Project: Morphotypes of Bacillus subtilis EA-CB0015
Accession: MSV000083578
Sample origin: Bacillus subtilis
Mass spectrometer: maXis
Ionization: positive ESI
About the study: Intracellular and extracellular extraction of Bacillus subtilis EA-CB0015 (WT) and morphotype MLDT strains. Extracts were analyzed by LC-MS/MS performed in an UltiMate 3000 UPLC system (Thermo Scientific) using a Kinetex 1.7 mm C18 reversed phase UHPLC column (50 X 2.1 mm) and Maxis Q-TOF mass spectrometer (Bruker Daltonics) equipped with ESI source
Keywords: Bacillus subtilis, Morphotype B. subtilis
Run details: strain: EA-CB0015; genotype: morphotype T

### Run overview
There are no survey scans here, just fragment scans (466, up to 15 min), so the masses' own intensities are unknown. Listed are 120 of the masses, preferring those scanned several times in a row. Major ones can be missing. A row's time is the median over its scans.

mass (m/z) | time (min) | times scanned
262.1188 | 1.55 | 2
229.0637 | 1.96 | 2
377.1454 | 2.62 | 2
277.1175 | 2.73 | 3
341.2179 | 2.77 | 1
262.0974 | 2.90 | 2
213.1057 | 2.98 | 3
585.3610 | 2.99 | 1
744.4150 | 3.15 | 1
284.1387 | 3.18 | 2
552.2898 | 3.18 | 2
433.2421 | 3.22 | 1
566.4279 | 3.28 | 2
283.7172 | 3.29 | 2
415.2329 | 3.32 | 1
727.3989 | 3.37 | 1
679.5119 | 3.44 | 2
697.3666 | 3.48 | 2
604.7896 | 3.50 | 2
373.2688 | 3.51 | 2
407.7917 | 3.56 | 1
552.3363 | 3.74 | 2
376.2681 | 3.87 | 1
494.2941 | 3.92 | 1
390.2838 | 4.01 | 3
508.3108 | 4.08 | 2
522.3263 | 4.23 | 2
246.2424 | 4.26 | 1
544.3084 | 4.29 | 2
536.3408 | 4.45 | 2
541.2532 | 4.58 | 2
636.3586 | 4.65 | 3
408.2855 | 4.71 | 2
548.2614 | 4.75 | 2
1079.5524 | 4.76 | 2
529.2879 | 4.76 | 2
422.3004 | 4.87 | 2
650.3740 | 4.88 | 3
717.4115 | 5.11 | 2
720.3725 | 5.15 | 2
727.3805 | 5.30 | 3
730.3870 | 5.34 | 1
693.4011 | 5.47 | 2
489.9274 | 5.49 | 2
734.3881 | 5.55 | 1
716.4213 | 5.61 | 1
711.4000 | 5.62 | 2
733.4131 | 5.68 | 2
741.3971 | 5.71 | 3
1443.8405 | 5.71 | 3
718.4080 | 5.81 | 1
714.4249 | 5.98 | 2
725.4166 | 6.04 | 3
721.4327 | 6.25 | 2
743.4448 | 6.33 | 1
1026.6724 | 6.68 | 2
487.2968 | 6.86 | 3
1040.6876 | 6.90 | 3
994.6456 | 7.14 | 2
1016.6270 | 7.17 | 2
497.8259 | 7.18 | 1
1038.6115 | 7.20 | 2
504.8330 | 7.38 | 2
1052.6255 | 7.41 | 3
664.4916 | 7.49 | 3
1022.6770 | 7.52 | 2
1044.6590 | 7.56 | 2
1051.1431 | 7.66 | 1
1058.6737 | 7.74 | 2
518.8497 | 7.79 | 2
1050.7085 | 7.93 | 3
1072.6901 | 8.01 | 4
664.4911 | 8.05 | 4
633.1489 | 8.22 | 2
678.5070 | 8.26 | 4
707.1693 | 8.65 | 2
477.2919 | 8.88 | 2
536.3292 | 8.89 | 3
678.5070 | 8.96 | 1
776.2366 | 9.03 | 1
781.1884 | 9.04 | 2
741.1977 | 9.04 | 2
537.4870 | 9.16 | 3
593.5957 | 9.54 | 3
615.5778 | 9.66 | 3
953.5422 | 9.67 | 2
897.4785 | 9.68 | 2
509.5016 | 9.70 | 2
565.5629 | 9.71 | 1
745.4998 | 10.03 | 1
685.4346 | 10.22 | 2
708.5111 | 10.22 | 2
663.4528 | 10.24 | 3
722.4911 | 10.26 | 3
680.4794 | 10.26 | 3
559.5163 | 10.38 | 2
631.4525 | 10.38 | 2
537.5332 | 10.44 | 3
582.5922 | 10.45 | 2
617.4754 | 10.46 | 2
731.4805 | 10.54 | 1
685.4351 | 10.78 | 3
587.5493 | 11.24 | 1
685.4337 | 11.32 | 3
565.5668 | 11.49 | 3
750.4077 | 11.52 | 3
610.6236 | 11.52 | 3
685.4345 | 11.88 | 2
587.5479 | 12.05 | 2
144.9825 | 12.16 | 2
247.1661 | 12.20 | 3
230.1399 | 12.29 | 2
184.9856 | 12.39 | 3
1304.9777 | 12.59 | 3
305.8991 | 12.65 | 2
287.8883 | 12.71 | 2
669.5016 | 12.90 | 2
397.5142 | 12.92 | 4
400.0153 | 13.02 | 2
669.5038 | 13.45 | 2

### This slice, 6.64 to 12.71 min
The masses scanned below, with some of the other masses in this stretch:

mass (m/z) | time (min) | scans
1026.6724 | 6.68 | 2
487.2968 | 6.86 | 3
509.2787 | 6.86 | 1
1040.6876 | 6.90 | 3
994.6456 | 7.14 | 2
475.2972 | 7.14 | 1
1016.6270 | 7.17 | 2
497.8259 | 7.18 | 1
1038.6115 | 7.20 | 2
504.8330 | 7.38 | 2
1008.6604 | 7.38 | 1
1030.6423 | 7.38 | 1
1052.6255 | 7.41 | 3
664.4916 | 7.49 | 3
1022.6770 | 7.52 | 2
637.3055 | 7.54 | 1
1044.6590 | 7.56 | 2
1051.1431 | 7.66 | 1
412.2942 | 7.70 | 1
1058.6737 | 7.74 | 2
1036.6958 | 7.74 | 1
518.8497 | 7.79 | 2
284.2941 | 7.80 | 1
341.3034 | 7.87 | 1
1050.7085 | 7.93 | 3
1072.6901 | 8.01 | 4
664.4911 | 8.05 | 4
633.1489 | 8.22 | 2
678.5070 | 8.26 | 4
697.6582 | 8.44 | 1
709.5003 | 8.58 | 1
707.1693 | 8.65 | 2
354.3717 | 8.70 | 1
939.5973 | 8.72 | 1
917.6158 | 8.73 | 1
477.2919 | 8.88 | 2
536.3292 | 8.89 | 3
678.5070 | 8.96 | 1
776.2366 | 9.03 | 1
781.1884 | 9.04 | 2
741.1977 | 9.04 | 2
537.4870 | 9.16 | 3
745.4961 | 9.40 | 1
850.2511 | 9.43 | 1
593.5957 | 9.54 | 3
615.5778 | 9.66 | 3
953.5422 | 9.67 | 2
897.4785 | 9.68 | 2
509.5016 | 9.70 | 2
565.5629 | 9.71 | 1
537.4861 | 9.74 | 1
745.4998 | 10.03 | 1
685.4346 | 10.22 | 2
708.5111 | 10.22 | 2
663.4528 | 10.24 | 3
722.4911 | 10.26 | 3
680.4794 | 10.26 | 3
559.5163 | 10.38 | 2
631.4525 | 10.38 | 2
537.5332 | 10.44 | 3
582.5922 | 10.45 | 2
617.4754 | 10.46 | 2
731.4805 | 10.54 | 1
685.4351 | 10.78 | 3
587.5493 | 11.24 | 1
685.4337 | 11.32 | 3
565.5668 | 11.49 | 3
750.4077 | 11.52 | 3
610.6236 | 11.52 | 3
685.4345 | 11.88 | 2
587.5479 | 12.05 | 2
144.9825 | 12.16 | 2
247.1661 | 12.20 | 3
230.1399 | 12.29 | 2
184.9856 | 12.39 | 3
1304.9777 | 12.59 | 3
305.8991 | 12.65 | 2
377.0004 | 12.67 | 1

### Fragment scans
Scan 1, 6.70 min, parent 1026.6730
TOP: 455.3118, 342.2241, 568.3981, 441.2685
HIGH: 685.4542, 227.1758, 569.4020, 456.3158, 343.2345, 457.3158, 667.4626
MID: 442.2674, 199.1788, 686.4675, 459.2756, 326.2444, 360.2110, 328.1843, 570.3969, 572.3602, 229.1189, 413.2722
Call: Tentatively CC(C)CCCCCCCC(O)CC(=O)NC(CCC(=O)O)C(=O)NC(CC(C)C)C(=O)NC(CC(C)C)C(=O)NC(C(=O)NC(CC(=O)O)C(=O)NC(CC(C)C)C(=O)NC(CC(C)C)C(=O)O)C(C)C or a related isomer (C51H91N7O14, [M+H]+). (p = 0.51). Class: Carboxylic acids and derivatives.
Annotated peaks:
- m/z 227.1758 C12H23N2O2+
- m/z 326.2444 C17H32N3O3+
- m/z 343.2345 C16H31N4O4+
Possible structures for C51H91N7O14 [M+H]+ (probability):
- CC(C)CCCCCCCC(O)CC(=O)NC(CCC(=O)O)C(=O)NC(CC(C)C)C(=O)NC(CC(C)C)C(=O)NC(C(=O)NC(CC(=O)O)C(=O)NC(CC(C)C)C(=O)NC(CC(C)C)C(=O)O)C(C)C 0.31
- none of these 0.69

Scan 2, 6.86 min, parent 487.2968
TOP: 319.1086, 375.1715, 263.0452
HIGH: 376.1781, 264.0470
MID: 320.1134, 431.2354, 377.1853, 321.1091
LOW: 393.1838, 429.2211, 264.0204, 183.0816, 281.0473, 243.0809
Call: Tentatively CC(C)(C)c1cc2c(c(C(C)(C)C)c1)OP(=O)(O)Oc1c(cc(C(C)(C)C)cc1C(C)(C)C)C2 (C29H43O4P, [M+H]+). (p = 0.57). Class: Organic phosphoric acids and derivatives.
Annotated peaks:
- m/z 263.0452 C13H12O4P+
- m/z 319.1086 C17H20O4P+
- m/z 375.1715 C21H28O4P+
- m/z 377.1853 C21H30O4P+
- m/z 431.2354 C25H36O4P+ (loss of C4H8)
Possible structures for C29H43O4P [M+H]+ (probability):
- CC(C)(C)c1cc2c(c(C(C)(C)C)c1)OP(=O)(O)Oc1c(cc(C(C)(C)C)cc1C(C)(C)C)C2 0.57
- none of these 0.43

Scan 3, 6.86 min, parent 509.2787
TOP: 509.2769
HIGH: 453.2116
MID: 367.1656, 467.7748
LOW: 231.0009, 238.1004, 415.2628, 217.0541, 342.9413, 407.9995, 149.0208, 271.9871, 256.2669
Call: Elutes with scan 2, and together they fit one molecule, C29H43O4P, as [M+H]+ there and [M+Na]+ here. The ion is then C29H43NaO4P+.

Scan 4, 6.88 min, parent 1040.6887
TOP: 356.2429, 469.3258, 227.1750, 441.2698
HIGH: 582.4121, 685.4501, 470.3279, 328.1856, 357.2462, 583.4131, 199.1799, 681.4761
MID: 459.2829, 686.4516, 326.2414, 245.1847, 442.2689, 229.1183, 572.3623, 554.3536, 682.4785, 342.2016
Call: Tentatively CC(C)CCCCCCCCC(O)CC(=O)NC(CCC(=O)O)C(=O)NC(CC(C)C)C(=O)NC(CC(C)C)C(=O)NC(C(=O)NC(CC(=O)O)C(=O)NC(CC(C)C)C(=O)NC(CC(C)C)C(=O)O)C(C)C or a related isomer (C52H93N7O14, [M+H]+). (p = 0.51).
Annotated peaks:
- m/z 227.1750 C12H23N2O2+
- m/z 326.2414 C12H32N5O5+
Possible structures for C52H93N7O14 [M+H]+ (probability):
- CC(C)CCCCCCCCC(O)CC(=O)NC(CCC(=O)O)C(=O)NC(CC(C)C)C(=O)NC(CC(C)C)C(=O)NC(C(=O)NC(CC(=O)O)C(=O)NC(CC(C)C)C(=O)NC(CC(C)C)C(=O)O)C(C)C 0.10
- Gageostatin A, CCC(C)CCCCCCCC(O)CC(=O)NC(CCC(=O)O)C(=O)NC(CC(C)C)C(=O)NC(CC(C)C)C(=O)NC(C(=O)NC(CC(=O)O)C(=O)NC(CC(C)C)C(=O)NC(CC(C)C)C(=O)O)C(C)C 0.08
- CCCCCCCCCCCC(O)CC(=O)NC(CCC(=O)O)C(=O)NC(CC(C)C)C(=O)NC(CC(C)C)C(=O)NC(C(=O)NC(CC(=O)O)C(=O)NC(CC(C)C)C(=O)NC(CC(C)C)C(=O)O)C(C)C 0.07
- none of these 0.75

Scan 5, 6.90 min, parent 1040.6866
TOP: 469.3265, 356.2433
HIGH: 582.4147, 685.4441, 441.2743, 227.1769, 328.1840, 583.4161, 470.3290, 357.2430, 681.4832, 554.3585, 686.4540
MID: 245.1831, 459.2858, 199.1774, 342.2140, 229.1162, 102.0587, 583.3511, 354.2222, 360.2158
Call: Tentatively CC(C)CCCCCCCCC(O)CC(=O)NC(CCC(=O)O)C(=O)NC(CC(C)C)C(=O)NC(CC(C)C)C(=O)NC(C(=O)NC(CC(=O)O)C(=O)NC(CC(C)C)C(=O)NC(CC(C)C)C(=O)O)C(C)C or a related isomer (C52H93N7O14, [M+H]+). (p = 0.50).
Annotated peaks:
- m/z 227.1769 C12H23N2O2+
- m/z 229.1162 C5H17N4O6+
Possible structures for C52H93N7O14 [M+H]+ (probability):
- CC(C)CCCCCCCCC(O)CC(=O)NC(CCC(=O)O)C(=O)NC(CC(C)C)C(=O)NC(CC(C)C)C(=O)NC(C(=O)NC(CC(=O)O)C(=O)NC(CC(C)C)C(=O)NC(CC(C)C)C(=O)O)C(C)C 0.10
- Gageostatin A, CCC(C)CCCCCCCC(O)CC(=O)NC(CCC(=O)O)C(=O)NC(CC(C)C)C(=O)NC(CC(C)C)C(=O)NC(C(=O)NC(CC(=O)O)C(=O)NC(CC(C)C)C(=O)NC(CC(C)C)C(=O)O)C(C)C 0.08
- CCCCCCCCCCCC(O)CC(=O)NC(CCC(=O)O)C(=O)NC(CC(C)C)C(=O)NC(CC(C)C)C(=O)NC(C(=O)NC(CC(=O)O)C(=O)NC(CC(C)C)C(=O)NC(CC(C)C)C(=O)O)C(C)C 0.07
- none of these 0.75

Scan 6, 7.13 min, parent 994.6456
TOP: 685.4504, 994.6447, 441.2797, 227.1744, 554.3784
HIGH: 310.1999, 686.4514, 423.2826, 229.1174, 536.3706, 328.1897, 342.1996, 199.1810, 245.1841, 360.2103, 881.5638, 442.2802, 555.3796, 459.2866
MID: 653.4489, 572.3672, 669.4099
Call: Tentatively Lipopeptide NO, CC(C)CCCCCCC1CC(=O)NC(CCC(=O)O)C(=O)NC(CC(C)C)C(=O)NC(CC(C)C)C(=O)NC(C(C)C)C(=O)NC(CC(=O)O)C(=O)NC(CC(C)C)C(=O)NC(CC(C)C)C(=O)O1 or a related isomer (C50H87N7O13, [M+H]+). (p = 0.52). Class: Peptidomimetics.
Annotated peaks:
- m/z 199.1810 C11H23N2O+
- m/z 994.6447 C50H88N7O13+ precursor
Possible structures for C50H87N7O13 [M+H]+ (probability):
- Lipopeptide NO, CC(C)CCCCCCC1CC(=O)NC(CCC(=O)O)C(=O)NC(CC(C)C)C(=O)NC(CC(C)C)C(=O)NC(C(C)C)C(=O)NC(CC(=O)O)C(=O)NC(CC(C)C)C(=O)NC(CC(C)C)C(=O)O1 0.07
- CCCCCCCCCC1CC(=O)NC(CCC(=O)O)C(=O)NC(CC(C)C)C(=O)NC(CC(C)C)C(=O)NC(C(C)C)C(=O)NC(CC(=O)O)C(=O)NC(CC(C)C)C(=O)NC(CC(C)C)C(=O)O1 0.03
- none of these 0.90

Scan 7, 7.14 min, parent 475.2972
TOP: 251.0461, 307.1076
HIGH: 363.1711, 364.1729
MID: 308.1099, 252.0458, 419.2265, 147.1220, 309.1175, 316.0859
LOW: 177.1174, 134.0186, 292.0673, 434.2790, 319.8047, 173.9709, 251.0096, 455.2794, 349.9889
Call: C28H44O4P+; most likely C28H43O4P as [M+H]+. No structure assigned. (p = 0.88). Class: Organic phosphoric acids and derivatives.
Annotated peaks:
- m/z 251.0461 C12H12O4P+
- m/z 307.1076 C16H20O4P+
- m/z 363.1711 C20H28O4P+

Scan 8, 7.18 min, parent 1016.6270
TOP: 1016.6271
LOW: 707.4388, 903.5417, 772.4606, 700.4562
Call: Comes out with scan 6, and together they fit one molecule, C50H87N7O13, as [M+H]+ there and [M+Na]+ here. Tentatively Lipopeptide NO, CC(C)CCCCCCC1CC(=O)NC(CCC(=O)O)C(=O)NC(CC(C)C)C(=O)NC(CC(C)C)C(=O)NC(C(C)C)C(=O)NC(CC(=O)O)C(=O)NC(CC(C)C)C(=O)NC(CC(C)C)C(=O)O1 or a related isomer (C50H87N7O13, [M+Na]+). Another ion of the same compound would help confirm this. (p = 0.52)

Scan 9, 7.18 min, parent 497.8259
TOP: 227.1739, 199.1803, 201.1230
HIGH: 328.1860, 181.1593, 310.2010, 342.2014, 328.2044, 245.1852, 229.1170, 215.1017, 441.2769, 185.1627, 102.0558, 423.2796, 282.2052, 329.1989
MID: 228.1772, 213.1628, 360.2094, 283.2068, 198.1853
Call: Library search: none. No formula scored well. Fragments with one fitting formula: 102.0558 C4H8NO2+.

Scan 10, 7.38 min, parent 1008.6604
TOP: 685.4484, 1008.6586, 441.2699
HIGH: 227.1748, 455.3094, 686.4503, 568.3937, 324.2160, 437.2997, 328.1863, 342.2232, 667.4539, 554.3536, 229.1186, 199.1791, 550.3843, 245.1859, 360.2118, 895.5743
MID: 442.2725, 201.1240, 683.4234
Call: [M+H]+ of C51H89N7O13: Surfactin A, CC(C)CCCCCCCC1CC(=O)NC(CCC(=O)O)C(=O)NC(CC(C)C)C(=O)NC(CC(C)C)C(=O)NC(C(C)C)C(=O)NC(CC(=O)O)C(=O)NC(CC(C)C)C(=O)NC(CC(C)C)C(=O)O1, or an isomer much like it. (p = 0.90). Class: Peptidomimetics.
Annotated peaks:
- m/z 201.1240 C9H17N2O3+
- m/z 245.1859 C12H25N2O3+
- m/z 1008.6586 C51H90N7O13+ precursor
Possible structures for C51H89N7O13 [M+H]+ (probability):
- Surfactin A, CC(C)CCCCCCCC1CC(=O)NC(CCC(=O)O)C(=O)NC(CC(C)C)C(=O)NC(CC(C)C)C(=O)NC(C(C)C)C(=O)NC(CC(=O)O)C(=O)NC(CC(C)C)C(=O)NC(CC(C)C)C(=O)O1 0.14
- CCC(C)CCCCCCC1CC(=O)NC(CCC(=O)O)C(=O)NC(CC(C)C)C(=O)NC(CC(C)C)C(=O)NC(C(C)C)C(=O)NC(CC(=O)O)C(=O)NC(CC(C)C)C(=O)NC(CC(C)C)C(=O)O1 0.07
- CCC(C)C1NC(=O)C(CC(C)C)NC(=O)C(CC(=O)O)NC(=O)C(C(C)C)NC(=O)C(CC(C)C)NC(=O)C(CC(C)C)NC(=O)C(CCC(=O)O)NC(=O)CC(CCCCCCCC(C)C)OC1=O 0.05
- none of these 0.74

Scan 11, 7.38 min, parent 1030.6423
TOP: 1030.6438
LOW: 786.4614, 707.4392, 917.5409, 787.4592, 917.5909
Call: Comes out with scan 10, and the two masses fit one molecule, C51H89N7O13, as [M+H]+ there and [M+Na]+ here. [M+Na]+ of C51H89N7O13; probably Surfactin A, CC(C)CCCCCCCC1CC(=O)NC(CCC(=O)O)C(=O)NC(CC(C)C)C(=O)NC(CC(C)C)C(=O)NC(C(C)C)C(=O)NC(CC(=O)O)C(=O)NC(CC(C)C)C(=O)NC(CC(C)C)C(=O)O1 or a near isomer. (p = 0.75).
Possible structures for C51H89N7O13 [M+Na]+ (probability):
- Surfactin A, CC(C)CCCCCCCC1CC(=O)NC(CCC(=O)O)C(=O)NC(CC(C)C)C(=O)NC(CC(C)C)C(=O)NC(C(C)C)C(=O)NC(CC(=O)O)C(=O)NC(CC(C)C)C(=O)NC(CC(C)C)C(=O)O1 0.42
- CCC(C)CCCCCCC1CC(=O)NC(CCC(=O)O)C(=O)NC(CC(C)C)C(=O)NC(CC(C)C)C(=O)NC(C(C)C)C(=O)NC(CC(=O)O)C(=O)NC(CC(C)C)C(=O)NC(CC(C)C)C(=O)O1 0.05
- none of these 0.53

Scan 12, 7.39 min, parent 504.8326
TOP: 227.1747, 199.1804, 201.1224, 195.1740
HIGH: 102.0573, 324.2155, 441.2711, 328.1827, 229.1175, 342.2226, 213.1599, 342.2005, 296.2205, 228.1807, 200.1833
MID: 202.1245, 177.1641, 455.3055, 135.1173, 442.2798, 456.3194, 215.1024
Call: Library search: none. No formula scored well. Fragments with one fitting formula: 135.1173 C10H15+.

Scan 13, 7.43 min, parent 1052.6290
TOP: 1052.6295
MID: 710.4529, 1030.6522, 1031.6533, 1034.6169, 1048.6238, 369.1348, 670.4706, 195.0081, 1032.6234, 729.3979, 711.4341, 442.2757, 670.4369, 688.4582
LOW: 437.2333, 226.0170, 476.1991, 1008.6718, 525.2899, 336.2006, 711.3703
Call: Comes out with scan 10, and the two masses fit one molecule, C51H89N7O13, as [M+H]+ there and [M+2Na-H]+ here. From this scan alone: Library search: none. No formula scored well. Losses from the precursor: H2O to 1034.6169, HF to 1032.6234.

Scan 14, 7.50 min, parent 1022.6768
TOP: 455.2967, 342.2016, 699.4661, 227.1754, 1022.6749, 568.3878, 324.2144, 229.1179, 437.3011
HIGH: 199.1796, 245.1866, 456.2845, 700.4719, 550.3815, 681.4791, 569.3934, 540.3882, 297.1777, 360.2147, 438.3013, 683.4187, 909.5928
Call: Tentatively [Leu4]Surfactin, CC(C)CCCCCCCC1CC(=O)NC(CCC(=O)O)C(=O)NC(CC(C)C)C(=O)NC(CC(C)C)C(=O)NC(CC(C)C)C(=O)NC(CC(=O)O)C(=O)NC(CC(C)C)C(=O)NC(CC(C)C)C(=O)O1 or a related isomer (C52H91N7O13, [M+H]+). (p = 0.52). Class: Peptidomimetics.
Annotated peaks:
- m/z 227.1754 C12H23N2O2+
- m/z 229.1179 C10H17N2O4+
- m/z 245.1866 C12H25N2O3+
- m/z 297.1777 C10H25N4O6+
- m/z 1022.6749 C52H92N7O13+ precursor

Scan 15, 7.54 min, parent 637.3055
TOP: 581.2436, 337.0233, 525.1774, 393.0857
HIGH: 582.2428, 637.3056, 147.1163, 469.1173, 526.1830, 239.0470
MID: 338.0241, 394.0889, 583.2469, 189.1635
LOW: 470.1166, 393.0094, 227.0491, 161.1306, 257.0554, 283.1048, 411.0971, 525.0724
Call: Best ion formula, uncertain: C33H51O8P2+. (p = 0.58).
Annotated peaks:
- m/z 147.1163 C11H15+
- m/z 189.1635 C14H21+
- m/z 393.0857 C15H23O8P2+
- m/z 469.1173 C21H27O8P2+
- m/z 525.1774 C25H35O8P2+
- m/z 581.2436 C29H43O8P2+ (loss of C4H8)
- m/z 637.3056 C33H51O8P2+ precursor
Possible structures for C33H50O8P2 [M+H]+ (probability):
- CC(C)(C)c1ccc(OP2(=O)OCC3(CO2)COP(=O)(Oc2ccc(C(C)(C)C)cc2C(C)(C)C)OC3)c(C(C)(C)C)c1 0.47
- none of these 0.53

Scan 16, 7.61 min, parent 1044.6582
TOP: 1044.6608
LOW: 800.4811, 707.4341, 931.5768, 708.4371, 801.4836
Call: Comes out with scan 14, and together they fit one molecule, C52H91N7O13, as [M+H]+ there and [M+Na]+ here. Without that clue: [M+Na]+ of C52H91N7O13; probably Surfactin B, CC(C)CCCCCCCCC1CC(=O)NC(CCC(=O)O)C(=O)NC(CC(C)C)C(=O)NC(CC(C)C)C(=O)NC(C(C)C)C(=O)NC(CC(=O)O)C(=O)NC(CC(C)C)C(=O)NC(CC(C)C)C(=O)O1 or a near isomer. (p = 0.77). Class: Peptidomimetics. A better scan would help confirm this.
Possible structures for C52H91N7O13 [M+Na]+ (probability):
- Surfactin B, CC(C)CCCCCCCCC1CC(=O)NC(CCC(=O)O)C(=O)NC(CC(C)C)C(=O)NC(CC(C)C)C(=O)NC(C(C)C)C(=O)NC(CC(=O)O)C(=O)NC(CC(C)C)C(=O)NC(CC(C)C)C(=O)O1 0.42
- Surfactin, CCCCCCCCCCCC1CC(=O)NC(CCC(=O)O)C(=O)NC(CC(C)C)C(=O)NC(CC(C)C)C(=O)NC(C(C)C)C(=O)NC(CC(=O)O)C(=O)NC(CC(C)C)C(=O)NC(CC(C)C)C(=O)O1 0.04
- none of these 0.54

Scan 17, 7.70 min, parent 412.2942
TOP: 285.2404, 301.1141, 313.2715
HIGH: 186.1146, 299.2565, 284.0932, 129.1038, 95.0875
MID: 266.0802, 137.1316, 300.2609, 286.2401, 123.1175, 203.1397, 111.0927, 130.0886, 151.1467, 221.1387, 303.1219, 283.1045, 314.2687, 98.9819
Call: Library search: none. No formula scored well. Fragments with one fitting formula: 129.1038 C6H13N2O+, 123.1175 C9H15+, 111.0927 C6H11N2+.

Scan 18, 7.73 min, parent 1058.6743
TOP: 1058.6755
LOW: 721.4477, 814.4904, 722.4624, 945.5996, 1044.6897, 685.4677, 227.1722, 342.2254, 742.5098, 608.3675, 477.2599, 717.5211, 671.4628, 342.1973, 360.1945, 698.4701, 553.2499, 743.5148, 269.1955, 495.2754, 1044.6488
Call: C53H93N7NaO13+; most likely C53H93N7O13 as [M+Na]+. No structure assigned. (p = 0.76).
Possible structures for C53H93N7O13 [M+Na]+ (probability):
- CC(C)CCCCCCCCCCC1OC(=O)C(CC(C)C)NC(=O)C(CC(C)C)NC(=O)C(CC(=O)O)NC(=O)C(C(C)C)NC(=O)C(CC(C)C)NC(=O)C(CC(C)C)NC(=O)C(CCC(=O)O)NC1=O 0.16
- CCC(C)CCCCCCC1CC(=O)NC(CCC(=O)OC)C(=O)NC(CC(C)C)C(=O)NC(CC(C)C)C(=O)NC(C(C)C)C(=O)NC(CC(=O)OC)C(=O)NC(CC(C)C)C(=O)NC(CC(C)C)C(=O)O1 0.06
- CCC(C)C1NC(=O)C(CC(C)C)NC(=O)C(CC(=O)O)NC(=O)C(CC(C)C)NC(=O)C(CC(C)C)NC(=O)C(CC(C)C)NC(=O)C(CCC(=O)O)NC(=O)CC(CCCCCCCCC(C)C)OC1=O (in silico) 0.05
- CCC(C)C1NC(=O)C(CC(C)C)NC(=O)C(CC(C)C)NC(=O)C(CCC(=O)O)NC(=O)CC(CCCCCCCCC(C)C)OC(=O)C(C(C)CC)NC(=O)C(CC(C)C)NC(=O)C(CC(=O)O)NC1=O (in silico) 0.03
- none of these 0.70

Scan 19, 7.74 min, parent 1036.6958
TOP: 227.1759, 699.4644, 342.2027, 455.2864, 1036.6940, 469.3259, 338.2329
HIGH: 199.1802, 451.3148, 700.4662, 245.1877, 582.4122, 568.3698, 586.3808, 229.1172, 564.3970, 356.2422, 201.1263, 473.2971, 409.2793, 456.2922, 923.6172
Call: Elutes with scan 18, and together they fit one molecule, C53H93N7O13, as [M+Na]+ there and [M+H]+ here. The ion is then C53H94N7O13+.
Annotated peaks:
- m/z 199.1802 C11H23N2O+
- m/z 227.1759 C12H23N2O2+
- m/z 245.1877 C12H25N2O3+
- m/z 1036.6940 C53H94N7O13+ precursor

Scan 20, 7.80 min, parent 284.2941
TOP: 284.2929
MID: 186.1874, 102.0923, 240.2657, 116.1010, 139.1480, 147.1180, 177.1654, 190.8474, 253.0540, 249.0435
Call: Best ion formula, uncertain: C18H38NO+.

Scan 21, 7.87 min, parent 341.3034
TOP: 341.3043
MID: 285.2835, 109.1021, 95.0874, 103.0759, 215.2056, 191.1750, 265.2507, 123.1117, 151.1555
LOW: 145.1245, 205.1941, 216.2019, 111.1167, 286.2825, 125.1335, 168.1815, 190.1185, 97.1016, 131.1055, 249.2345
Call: The ion is C21H41O3+. A better scan would help confirm this.

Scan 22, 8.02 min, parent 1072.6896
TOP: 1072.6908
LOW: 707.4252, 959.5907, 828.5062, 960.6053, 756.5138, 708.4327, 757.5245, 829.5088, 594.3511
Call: Tentatively CCC(C)CCCCCCCCCC1CC(=O)NC(CC(=O)O)C(=O)NC(CC(C)C)C(=O)NC(CC(C)C)C(=O)NC(C(C)C)C(=O)NC(CCC(=O)O)C(=O)NC(CC(C)C)C(=O)NC(CC(C)C)C(=O)O1 or a related isomer (C54H95N7O13, [M+Na]+). (p = 0.51) Class: Peptidomimetics.

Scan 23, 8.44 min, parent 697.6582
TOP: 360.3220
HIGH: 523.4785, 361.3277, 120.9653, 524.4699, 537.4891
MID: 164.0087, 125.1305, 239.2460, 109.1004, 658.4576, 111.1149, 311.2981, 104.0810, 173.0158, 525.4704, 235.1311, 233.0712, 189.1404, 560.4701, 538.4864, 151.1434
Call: The ion is C44H86N2NaO2+. A better scan would help confirm this. (p = 0.96).
Annotated peaks:
- m/z 189.1404 C12H17N2+
- m/z 311.2981 C20H39O2+
- m/z 360.3220 C22H43NNaO+

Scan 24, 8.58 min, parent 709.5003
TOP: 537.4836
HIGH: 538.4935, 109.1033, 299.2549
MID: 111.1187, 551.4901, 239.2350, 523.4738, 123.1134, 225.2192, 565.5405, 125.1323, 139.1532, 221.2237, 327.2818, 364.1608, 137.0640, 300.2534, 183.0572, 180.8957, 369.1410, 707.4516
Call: C37H74O10P+; most likely C37H73O10P as [M+H]+. No structure assigned. (p = 0.83). Class: Glycerophospholipids.
Annotated peaks:
- m/z 125.1323 C9H17+
- m/z 523.4738 C33H63O4+

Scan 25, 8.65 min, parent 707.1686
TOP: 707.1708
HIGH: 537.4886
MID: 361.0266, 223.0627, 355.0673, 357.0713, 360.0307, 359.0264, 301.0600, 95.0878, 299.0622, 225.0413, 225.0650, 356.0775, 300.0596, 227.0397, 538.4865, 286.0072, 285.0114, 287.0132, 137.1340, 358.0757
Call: Likely siloxane background ion. A better scan would help confirm this. (p = 0.93)

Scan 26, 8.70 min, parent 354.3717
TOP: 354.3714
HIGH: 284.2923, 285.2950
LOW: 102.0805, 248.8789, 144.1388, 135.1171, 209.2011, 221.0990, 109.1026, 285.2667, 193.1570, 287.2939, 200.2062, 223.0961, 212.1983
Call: The ion is C23H48NO+.

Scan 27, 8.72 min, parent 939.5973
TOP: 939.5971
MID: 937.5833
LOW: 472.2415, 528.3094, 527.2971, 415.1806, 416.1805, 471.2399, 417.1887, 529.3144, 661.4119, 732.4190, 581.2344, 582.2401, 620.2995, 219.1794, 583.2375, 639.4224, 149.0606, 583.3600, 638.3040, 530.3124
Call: Best ion formula, uncertain: C56H84NaO10+. Another ion of the same compound would help confirm this. (p = 0.80).
Annotated peaks:
- m/z 149.0606 C9H9O2+
- m/z 581.2344 C30H38NaO10+
- m/z 939.5971 C56H84NaO10+ precursor

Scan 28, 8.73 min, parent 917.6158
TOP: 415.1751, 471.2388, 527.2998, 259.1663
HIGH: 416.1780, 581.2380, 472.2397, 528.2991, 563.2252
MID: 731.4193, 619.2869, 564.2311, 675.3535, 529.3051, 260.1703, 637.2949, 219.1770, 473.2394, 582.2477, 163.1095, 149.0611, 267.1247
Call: Likely CC(C)(C)c1cc(CCC(=O)OCC(CO)(COC(=O)CCc2cc(C(C)(C)C)c(O)c(C(C)(C)C)c2)COC(=O)CCc2cc(C(C)(C)C)c(O)c(C(C)(C)C)c2)cc(C(C)(C)C)c1O (C56H84O10, [M+H]+). (p = 0.72).
Annotated peaks:
- m/z 149.0611 C9H9O2+
- m/z 219.1770 C15H23O+
- m/z 267.1247 C14H19O5+
- m/z 415.1751 C23H27O7+
- m/z 471.2388 C27H35O7+
- m/z 473.2394 C23H37O10+
- m/z 527.2998 C31H43O7+
- m/z 563.2252 C32H35O9+
- m/z 581.2380 C32H37O10+
- m/z 619.2869 C36H43O9+
- m/z 675.3535 C40H51O9+
- m/z 731.4193 C44H59O9+
Possible structures for C56H84O10 [M+H]+ (probability):
- CC(C)(C)c1cc(CCC(=O)OCC(CO)(COC(=O)CCc2cc(C(C)(C)C)c(O)c(C(C)(C)C)c2)COC(=O)CCc2cc(C(C)(C)C)c(O)c(C(C)(C)C)c2)cc(C(C)(C)C)c1O 0.72
- none of these 0.28

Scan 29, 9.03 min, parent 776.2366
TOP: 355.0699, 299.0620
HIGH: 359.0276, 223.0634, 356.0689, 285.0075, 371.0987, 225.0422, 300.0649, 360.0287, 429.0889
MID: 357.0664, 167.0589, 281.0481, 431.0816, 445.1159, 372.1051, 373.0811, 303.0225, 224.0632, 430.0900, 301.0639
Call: Likely siloxane background ion. (p = 0.95)

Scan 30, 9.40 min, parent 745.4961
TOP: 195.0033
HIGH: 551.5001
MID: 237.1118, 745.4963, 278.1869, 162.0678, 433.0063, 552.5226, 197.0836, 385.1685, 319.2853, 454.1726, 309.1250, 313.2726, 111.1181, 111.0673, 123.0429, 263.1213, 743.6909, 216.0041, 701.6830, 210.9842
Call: C38H75NaO10P+; most likely C38H75O10P as [M+Na]+. No structure assigned. (p = 0.76).
Annotated peaks:
- m/z 111.1181 C8H15+
- m/z 123.0429 C5H8NaO2+
- m/z 195.0033 C3H9NaO6P+
- m/z 313.2726 C19H37O3+
- m/z 319.2853 C18H39O4+
- m/z 745.4963 C38H75NaO10P+ precursor

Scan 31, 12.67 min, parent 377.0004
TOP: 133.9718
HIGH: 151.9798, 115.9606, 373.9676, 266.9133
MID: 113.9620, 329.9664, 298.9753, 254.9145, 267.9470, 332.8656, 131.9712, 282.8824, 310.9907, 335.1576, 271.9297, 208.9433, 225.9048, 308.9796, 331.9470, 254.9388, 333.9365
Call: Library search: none. Ranked ion formulas (unconfirmed): C10H15N2NaO6PS2+, score 0.12.

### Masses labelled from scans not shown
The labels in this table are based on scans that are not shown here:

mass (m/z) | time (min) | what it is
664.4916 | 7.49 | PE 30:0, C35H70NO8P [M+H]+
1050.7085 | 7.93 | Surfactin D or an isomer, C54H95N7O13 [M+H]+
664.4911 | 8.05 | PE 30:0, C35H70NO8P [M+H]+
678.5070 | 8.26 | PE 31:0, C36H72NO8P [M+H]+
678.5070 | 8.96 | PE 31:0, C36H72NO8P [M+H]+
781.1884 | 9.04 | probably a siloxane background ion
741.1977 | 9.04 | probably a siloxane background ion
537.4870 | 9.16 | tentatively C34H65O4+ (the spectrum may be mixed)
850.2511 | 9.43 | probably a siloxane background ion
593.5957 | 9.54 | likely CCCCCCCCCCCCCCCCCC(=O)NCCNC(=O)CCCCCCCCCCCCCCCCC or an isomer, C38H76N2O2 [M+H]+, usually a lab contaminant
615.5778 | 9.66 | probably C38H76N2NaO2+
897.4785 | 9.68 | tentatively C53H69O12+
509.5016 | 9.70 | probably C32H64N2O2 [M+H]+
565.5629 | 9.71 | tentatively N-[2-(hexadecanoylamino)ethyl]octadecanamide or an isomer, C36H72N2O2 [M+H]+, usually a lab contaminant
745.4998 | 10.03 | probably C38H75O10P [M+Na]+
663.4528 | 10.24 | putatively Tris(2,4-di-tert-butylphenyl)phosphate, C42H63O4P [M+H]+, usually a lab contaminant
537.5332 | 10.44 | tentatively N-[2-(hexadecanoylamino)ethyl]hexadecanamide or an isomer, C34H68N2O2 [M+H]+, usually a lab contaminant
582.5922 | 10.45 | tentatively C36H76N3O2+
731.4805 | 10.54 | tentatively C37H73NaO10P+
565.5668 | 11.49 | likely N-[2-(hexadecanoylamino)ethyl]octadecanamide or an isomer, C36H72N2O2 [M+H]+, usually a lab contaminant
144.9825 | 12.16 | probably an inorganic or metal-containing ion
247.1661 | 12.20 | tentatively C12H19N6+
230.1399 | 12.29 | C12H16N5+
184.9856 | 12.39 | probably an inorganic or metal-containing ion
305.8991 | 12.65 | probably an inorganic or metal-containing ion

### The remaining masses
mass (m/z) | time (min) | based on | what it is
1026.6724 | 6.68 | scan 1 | tentatively CC(C)CCCCCCCC(O)CC(=O)NC(CCC(=O)O)C(=O)NC(CC(C)C)C(=O)NC(CC(C)C)C(=O)NC(C(=O)NC(CC(=O)O)C(=O)NC(CC(C)C)C(=O)NC(CC(C)C)C(=O)O)C(C)C or an isomer, C51H91N7O14 [M+H]+
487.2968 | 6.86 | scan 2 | tentatively CC(C)(C)c1cc2c(c(C(C)(C)C)c1)OP(=O)(O)Oc1c(cc(C(C)(C)C)cc1C(C)(C)C)C2, C29H43O4P [M+H]+, usually a lab contaminant
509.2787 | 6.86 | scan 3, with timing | probably [M+Na]+ of the molecule that gives 487.2968 (C29H43O4P), usually a lab contaminant
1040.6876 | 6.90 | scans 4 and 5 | tentatively CC(C)CCCCCCCCC(O)CC(=O)NC(CCC(=O)O)C(=O)NC(CC(C)C)C(=O)NC(CC(C)C)C(=O)NC(C(=O)NC(CC(=O)O)C(=O)NC(CC(C)C)C(=O)NC(CC(C)C)C(=O)O)C(C)C or an isomer, C52H93N7O14 [M+H]+
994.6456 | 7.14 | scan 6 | tentatively Lipopeptide NO or an isomer, C50H87N7O13 [M+H]+
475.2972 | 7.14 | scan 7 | probably C28H43O4P [M+H]+
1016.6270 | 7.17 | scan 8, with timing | probably [M+Na]+ of the molecule that gives 994.6456 (tentatively Lipopeptide NO or an isomer)
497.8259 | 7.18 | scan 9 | unknown
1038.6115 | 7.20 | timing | probably [M+2Na-H]+ of the molecule that gives 994.6456 (tentatively Lipopeptide NO or an isomer)
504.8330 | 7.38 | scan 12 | unknown
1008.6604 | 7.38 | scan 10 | Surfactin A or an isomer, C51H89N7O13 [M+H]+
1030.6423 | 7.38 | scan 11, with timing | probably [M+Na]+ of the molecule that gives 1008.6604 (Surfactin A or an isomer)
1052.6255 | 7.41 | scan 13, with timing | probably [M+2Na-H]+ of the molecule that gives 1008.6604 (Surfactin A or an isomer)
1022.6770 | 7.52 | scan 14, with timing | tentatively [Leu4]Surfactin or an isomer, C52H91N7O13 [M+H]+, though it may just be [M+H]+ of the molecule that gives 1044.6590 (likely Surfactin B or an isomer)
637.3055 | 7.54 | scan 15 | tentatively C33H51O8P2+
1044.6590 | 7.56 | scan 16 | likely Surfactin B or an isomer, C52H91N7O13 [M+Na]+
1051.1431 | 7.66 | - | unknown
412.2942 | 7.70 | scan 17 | unknown
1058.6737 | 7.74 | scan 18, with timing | probably [M+Na]+ of the molecule that gives 1036.6958 (C53H93N7O13)
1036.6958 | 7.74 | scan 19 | probably C53H93N7O13 [M+H]+
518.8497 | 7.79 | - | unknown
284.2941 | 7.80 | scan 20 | tentatively C18H38NO+
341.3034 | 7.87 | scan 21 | probably C21H41O3+
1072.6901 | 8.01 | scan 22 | tentatively CCC(C)CCCCCCCCCC1CC(=O)NC(CC(=O)O)C(=O)NC(CC(C)C)C(=O)NC(CC(C)C)C(=O)NC(C(C)C)C(=O)NC(CCC(=O)O)C(=O)NC(CC(C)C)C(=O)NC(CC(C)C)C(=O)O1 or an isomer, C54H95N7O13 [M+Na]+
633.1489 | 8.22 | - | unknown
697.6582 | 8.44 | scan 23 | probably C44H86N2NaO2+
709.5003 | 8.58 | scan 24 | probably C37H73O10P [M+H]+
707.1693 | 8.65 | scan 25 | probably a siloxane background ion
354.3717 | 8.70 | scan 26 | probably C23H48NO+
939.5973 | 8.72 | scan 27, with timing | probably [M+Na]+ of the molecule that gives 917.6158 (C56H84O10), usually a lab contaminant
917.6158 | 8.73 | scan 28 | likely CC(C)(C)c1cc(CCC(=O)OCC(CO)(COC(=O)CCc2cc(C(C)(C)C)c(O)c(C(C)(C)C)c2)COC(=O)CCc2cc(C(C)(C)C)c(O)c(C(C)(C)C)c2)cc(C(C)(C)C)c1O, C56H84O10 [M+H]+, usually a lab contaminant
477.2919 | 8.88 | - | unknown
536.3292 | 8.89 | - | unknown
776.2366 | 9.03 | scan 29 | probably a siloxane background ion
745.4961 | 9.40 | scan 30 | probably C38H75O10P [M+Na]+
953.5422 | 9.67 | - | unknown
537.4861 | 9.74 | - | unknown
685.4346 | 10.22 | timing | probably [M+Na]+ of the molecule that gives 663.4528 (putatively Tris(2,4-di-tert-butylphenyl)phosphate), usually a lab contaminant
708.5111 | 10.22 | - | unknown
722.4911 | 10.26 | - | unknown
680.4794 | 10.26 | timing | probably [M+NH4]+ of the molecule that gives 663.4528 (putatively Tris(2,4-di-tert-butylphenyl)phosphate), usually a lab contaminant
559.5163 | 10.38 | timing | probably [M+Na]+ of the molecule that gives 537.5332 (tentatively N-[2-(hexadecanoylamino)ethyl]hexadecanamide or an isomer), usually a lab contaminant
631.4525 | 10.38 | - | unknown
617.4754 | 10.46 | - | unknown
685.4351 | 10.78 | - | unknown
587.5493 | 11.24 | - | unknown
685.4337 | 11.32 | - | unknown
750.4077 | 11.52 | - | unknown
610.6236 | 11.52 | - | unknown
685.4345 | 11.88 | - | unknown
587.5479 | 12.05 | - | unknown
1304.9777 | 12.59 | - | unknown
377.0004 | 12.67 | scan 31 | unknown

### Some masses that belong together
- At 6.86 min, 2 masses probably come from one molecule, tentatively CC(C)(C)c1cc2c(c(C(C)(C)C)c1)OP(=O)(O)Oc1c(cc(C(C)(C)C)cc1C(C)(C)C)C2 (C29H43O4P), usually a lab contaminant: 487.2968 [M+H]+ and 509.2787 [M+Na]+.
- At 7.14 min, 3 masses probably come from one molecule, tentatively Lipopeptide NO or an isomer (C50H87N7O13): 994.6456 [M+H]+, 1016.6270 [M+Na]+ and 1038.6115 [M+2Na-H]+.
- At 7.38 min, 3 masses probably come from one molecule, Surfactin A or an isomer (C51H89N7O13): 1008.6604 [M+H]+, 1030.6423 [M+Na]+ and 1052.6255 [M+2Na-H]+.
- At 7.74 min, 2 masses probably come from one molecule, C53H93N7O13: 1036.6958 [M+H]+ and 1058.6737 [M+Na]+.
- At 8.73 min, 2 masses probably come from one molecule, likely CC(C)(C)c1cc(CCC(=O)OCC(CO)(COC(=O)CCc2cc(C(C)(C)C)c(O)c(C(C)(C)C)c2)COC(=O)CCc2cc(C(C)(C)C)c(O)c(C(C)(C)C)c2)cc(C(C)(C)C)c1O (C56H84O10), usually a lab contaminant: 917.6158 [M+H]+ and 939.5973 [M+Na]+.
- At 10.24 min, 3 masses probably come from one molecule, putatively Tris(2,4-di-tert-butylphenyl)phosphate (C42H63O4P), usually a lab contaminant: 663.4528 [M+H]+, 685.4346 [M+Na]+ and 680.4794 [M+NH4]+.
- At 10.44 min, 2 masses probably come from one molecule, tentatively N-[2-(hexadecanoylamino)ethyl]hexadecanamide or an isomer (C34H68N2O2), usually a lab contaminant: 537.5332 [M+H]+ and 559.5163 [M+Na]+.